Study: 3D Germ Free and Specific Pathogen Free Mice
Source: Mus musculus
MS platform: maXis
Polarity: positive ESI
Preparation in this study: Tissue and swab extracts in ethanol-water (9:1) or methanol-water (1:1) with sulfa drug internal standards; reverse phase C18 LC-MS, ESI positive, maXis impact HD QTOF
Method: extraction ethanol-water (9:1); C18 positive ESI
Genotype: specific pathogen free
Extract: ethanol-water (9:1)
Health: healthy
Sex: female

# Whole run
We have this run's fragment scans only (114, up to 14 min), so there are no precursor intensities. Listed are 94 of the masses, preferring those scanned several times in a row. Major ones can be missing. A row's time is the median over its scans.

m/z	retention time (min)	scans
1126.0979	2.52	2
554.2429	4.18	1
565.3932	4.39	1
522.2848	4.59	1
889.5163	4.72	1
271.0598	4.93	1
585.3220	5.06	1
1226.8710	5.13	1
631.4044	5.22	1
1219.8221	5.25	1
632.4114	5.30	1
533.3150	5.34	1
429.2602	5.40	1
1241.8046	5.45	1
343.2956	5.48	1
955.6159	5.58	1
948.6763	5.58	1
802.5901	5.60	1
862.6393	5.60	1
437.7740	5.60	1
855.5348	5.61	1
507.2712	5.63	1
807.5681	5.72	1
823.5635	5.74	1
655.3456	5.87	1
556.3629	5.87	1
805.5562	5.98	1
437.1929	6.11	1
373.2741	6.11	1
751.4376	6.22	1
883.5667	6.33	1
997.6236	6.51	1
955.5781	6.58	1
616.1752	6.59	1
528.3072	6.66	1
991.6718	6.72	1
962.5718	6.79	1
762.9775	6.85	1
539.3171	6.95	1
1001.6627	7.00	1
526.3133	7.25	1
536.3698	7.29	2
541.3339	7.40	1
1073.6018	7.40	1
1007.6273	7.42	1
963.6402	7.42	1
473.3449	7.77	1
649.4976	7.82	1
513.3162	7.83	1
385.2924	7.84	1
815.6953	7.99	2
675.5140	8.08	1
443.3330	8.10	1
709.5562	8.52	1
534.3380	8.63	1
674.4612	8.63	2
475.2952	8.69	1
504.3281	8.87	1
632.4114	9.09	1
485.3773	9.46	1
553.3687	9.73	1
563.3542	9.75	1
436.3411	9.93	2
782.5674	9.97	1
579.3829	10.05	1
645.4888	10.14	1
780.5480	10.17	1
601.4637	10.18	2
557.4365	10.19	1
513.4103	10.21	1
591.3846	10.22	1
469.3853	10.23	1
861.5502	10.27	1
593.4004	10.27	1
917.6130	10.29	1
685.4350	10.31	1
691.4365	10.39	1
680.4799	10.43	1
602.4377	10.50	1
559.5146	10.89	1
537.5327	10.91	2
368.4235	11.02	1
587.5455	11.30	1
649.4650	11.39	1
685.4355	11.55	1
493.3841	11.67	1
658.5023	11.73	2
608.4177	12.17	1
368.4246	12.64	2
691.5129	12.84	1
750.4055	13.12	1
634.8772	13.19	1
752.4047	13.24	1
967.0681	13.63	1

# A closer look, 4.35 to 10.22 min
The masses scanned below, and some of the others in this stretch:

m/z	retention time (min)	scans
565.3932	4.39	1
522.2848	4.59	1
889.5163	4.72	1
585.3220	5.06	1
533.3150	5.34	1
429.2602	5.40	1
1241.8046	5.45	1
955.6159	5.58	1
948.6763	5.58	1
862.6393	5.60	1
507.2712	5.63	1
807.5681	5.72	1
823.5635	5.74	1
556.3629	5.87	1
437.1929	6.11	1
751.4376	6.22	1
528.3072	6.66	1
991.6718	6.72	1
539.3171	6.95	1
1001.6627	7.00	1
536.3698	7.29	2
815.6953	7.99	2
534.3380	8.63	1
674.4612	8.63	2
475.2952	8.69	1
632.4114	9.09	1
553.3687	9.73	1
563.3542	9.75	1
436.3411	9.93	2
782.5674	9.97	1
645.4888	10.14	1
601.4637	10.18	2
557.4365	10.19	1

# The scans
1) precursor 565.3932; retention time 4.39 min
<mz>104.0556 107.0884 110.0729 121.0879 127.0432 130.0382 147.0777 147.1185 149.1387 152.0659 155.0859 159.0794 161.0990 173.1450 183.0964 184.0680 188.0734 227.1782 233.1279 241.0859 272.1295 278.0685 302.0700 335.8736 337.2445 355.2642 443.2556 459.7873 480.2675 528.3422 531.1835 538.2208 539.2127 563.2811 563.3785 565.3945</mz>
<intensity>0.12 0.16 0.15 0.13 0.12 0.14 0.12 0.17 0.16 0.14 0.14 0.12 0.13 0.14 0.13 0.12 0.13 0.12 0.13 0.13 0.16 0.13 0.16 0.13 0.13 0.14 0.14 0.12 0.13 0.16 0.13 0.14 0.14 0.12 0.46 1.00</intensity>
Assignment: Fragments with one fitting formula: 155.0859 C12H11+, 149.1387 C5H17N4O+.

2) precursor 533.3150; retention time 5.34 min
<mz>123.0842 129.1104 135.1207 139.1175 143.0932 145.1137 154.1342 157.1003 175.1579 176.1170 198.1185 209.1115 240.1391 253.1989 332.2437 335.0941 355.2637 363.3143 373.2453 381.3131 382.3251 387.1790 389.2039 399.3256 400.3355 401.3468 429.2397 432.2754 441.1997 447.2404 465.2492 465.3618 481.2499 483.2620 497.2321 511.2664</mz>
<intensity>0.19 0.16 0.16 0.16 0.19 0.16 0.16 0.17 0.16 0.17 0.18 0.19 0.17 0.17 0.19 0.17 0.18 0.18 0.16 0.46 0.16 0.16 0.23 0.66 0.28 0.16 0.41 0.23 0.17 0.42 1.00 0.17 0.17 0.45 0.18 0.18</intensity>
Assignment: Best ion formula, uncertain: C27H49O8S+. A better scan would help confirm this.

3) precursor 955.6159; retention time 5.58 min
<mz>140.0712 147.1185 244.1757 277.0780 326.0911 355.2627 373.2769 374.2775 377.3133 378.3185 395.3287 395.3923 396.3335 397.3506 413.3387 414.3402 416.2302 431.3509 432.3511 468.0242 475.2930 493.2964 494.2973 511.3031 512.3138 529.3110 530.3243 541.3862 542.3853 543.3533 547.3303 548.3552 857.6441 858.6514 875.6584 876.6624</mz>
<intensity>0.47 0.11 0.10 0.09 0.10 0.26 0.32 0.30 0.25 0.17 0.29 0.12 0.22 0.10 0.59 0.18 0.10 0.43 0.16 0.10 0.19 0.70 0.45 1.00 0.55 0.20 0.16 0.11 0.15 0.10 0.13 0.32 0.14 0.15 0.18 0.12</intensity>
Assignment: Losses from the precursor: H3PO4 to 857.6441. Fragments with one fitting formula: 140.0712 C7H10NO2+.

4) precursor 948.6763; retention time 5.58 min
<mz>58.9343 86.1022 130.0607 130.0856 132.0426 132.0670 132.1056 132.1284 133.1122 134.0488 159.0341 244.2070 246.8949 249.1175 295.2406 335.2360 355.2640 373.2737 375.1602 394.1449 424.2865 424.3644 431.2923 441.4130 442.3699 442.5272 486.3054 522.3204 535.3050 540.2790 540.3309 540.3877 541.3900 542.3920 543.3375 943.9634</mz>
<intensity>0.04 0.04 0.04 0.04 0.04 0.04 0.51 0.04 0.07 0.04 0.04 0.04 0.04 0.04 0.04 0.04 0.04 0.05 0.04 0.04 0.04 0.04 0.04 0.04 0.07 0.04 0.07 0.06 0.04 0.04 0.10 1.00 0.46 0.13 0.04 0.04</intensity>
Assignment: Tentatively the lipid Hex2Cer 42:5;O2 (C54H95NO13, [M+H-H2O]+). Confidence 0.58.
Assigned peaks: 540.3877 C30H54NO7+; 486.3054 C25H44NO8+; 442.3699 C29H48NO2+; 431.2923 C30H39O2+; 373.2737 C24H37O3+; 335.2360 C24H31O+; 130.0856 C6H12NO2+

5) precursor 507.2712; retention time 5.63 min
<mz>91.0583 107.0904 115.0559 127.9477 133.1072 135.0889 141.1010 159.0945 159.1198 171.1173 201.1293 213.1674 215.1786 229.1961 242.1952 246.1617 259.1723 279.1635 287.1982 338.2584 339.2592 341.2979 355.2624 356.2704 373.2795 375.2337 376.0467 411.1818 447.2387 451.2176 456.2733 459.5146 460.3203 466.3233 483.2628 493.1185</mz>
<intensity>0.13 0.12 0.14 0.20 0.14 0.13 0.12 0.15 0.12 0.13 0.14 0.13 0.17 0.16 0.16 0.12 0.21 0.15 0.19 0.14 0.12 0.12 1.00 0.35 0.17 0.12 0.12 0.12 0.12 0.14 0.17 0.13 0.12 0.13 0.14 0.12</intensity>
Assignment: Fragments with one fitting formula: 171.1173 C13H15+.

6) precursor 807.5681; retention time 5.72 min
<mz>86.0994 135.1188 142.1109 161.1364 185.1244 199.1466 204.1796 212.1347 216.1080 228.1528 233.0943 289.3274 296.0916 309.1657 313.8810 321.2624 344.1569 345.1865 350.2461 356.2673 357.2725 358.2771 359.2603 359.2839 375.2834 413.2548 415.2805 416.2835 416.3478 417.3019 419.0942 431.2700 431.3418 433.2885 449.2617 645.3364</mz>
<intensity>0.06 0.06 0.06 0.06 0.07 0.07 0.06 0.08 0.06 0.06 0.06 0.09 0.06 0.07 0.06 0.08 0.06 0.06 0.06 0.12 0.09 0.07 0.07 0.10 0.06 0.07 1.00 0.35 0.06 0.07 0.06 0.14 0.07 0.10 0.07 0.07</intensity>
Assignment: Best ion formula, uncertain: C48H80NaO8+. A better scan would help confirm this. Confidence 0.76.
Assigned peaks: 417.3019 C26H41O4+; 415.2805 C24H40NaO4+; 413.2548 C22H37O7+; 359.2603 C23H35O3+; 356.2673 C22H37NaO2+•; 321.2624 C17H37O5+; 233.0943 C15H14NaO+

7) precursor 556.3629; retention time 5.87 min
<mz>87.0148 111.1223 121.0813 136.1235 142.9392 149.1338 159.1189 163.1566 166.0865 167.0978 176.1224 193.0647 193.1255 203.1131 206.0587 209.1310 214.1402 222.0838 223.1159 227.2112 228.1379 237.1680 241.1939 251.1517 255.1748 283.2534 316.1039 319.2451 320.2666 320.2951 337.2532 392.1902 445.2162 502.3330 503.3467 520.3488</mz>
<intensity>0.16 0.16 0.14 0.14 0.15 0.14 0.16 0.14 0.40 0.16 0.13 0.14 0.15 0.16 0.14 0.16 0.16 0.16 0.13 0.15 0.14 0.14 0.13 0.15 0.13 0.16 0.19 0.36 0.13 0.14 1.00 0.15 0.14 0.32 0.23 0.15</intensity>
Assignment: Tentatively Phe-CA, CC(CCC(=O)NC(Cc1ccccc1)C(=O)O)C1CCC2C3C(O)CC4CC(O)CCC4(C)C3CC(O)C12C or a related isomer (C33H49NO6, [M+H]+).

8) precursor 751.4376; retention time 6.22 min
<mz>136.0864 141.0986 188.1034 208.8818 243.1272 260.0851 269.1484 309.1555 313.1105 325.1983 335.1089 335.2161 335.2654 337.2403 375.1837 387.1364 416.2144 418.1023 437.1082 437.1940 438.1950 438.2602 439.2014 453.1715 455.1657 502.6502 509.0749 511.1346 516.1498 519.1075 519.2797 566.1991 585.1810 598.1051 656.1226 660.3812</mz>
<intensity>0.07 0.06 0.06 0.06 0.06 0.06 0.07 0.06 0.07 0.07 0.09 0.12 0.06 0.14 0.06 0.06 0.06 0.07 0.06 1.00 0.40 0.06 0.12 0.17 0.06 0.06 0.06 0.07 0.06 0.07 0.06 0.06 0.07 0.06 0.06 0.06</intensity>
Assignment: Fragments with one fitting formula: 136.0864 C7H10N3+.

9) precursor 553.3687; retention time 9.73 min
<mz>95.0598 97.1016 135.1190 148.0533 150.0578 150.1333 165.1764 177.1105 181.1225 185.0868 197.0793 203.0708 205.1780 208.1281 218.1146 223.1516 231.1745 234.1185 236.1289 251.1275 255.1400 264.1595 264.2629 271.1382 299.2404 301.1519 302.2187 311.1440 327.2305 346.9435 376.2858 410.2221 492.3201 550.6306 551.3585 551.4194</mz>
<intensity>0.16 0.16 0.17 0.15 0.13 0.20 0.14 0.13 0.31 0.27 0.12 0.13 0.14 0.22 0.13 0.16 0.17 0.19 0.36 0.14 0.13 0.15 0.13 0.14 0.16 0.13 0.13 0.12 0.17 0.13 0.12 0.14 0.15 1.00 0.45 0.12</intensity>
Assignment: Fragments with one fitting formula: 97.1016 C7H13+, 95.0598 C5H7N2+.

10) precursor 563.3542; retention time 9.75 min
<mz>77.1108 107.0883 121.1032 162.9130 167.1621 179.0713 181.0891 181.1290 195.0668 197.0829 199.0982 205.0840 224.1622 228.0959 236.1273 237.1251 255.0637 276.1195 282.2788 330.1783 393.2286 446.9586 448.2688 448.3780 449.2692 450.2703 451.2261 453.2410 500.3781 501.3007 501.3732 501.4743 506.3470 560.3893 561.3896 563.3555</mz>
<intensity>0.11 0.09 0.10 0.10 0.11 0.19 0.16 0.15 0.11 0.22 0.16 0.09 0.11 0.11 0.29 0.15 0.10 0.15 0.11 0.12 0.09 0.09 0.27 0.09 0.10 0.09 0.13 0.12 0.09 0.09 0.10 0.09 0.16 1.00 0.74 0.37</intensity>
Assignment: Best ion formula, uncertain: C30H52NaO8+. A better scan would help confirm this. Much of the strong signal is not assigned to this ion.

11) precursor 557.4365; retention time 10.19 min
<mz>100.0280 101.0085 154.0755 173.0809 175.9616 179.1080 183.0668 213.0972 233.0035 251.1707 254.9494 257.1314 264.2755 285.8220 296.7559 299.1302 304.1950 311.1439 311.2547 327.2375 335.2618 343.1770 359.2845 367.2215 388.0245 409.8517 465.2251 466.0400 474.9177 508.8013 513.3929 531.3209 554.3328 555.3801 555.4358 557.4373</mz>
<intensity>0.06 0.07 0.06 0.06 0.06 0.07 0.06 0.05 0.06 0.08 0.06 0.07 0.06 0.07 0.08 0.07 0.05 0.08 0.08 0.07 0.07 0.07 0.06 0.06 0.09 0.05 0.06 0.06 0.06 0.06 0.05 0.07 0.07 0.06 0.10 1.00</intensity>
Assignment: Best ion formula, uncertain: C30H62NaO7+. Another ion of the same compound would help confirm this.

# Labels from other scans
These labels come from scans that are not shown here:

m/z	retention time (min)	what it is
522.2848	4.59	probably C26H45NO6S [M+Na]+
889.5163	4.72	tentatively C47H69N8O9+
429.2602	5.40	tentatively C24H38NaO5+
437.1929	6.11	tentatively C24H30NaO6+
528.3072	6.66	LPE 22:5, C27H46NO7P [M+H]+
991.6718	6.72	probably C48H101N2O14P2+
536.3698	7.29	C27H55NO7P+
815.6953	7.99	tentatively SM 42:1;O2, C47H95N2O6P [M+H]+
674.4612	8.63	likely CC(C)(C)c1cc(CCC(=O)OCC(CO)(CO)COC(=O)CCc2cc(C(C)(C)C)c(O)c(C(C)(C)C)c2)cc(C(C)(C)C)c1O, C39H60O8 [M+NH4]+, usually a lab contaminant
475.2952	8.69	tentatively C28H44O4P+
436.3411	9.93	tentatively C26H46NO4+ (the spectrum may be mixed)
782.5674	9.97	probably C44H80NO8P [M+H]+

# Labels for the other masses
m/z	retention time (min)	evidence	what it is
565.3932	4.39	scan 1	unlabelled
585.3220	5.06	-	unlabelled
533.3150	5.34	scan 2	tentatively C27H49O8S+
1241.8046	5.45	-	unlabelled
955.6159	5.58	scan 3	unlabelled
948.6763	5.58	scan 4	tentatively Hex2Cer 42:5;O2, C54H95NO13 [M+H-H2O]+
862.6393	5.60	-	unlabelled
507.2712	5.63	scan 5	unlabelled
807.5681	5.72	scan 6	tentatively C48H80NaO8+
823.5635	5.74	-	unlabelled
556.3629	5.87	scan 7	tentatively Phe-CA or an isomer, C33H49NO6 [M+H]+
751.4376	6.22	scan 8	unlabelled
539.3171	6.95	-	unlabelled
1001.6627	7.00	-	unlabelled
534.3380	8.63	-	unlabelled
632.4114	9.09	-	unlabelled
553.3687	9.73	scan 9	unlabelled
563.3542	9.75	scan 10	tentatively C30H52NaO8+ (the spectrum may be mixed)
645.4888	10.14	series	probably an ethoxylated polymer, in a series 44.026 Da apart in neutral mass
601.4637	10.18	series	probably an ethoxylated polymer, in a series 44.026 Da apart in neutral mass
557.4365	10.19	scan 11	tentatively C30H62NaO7+, in a PEG-type series, so probably a contaminant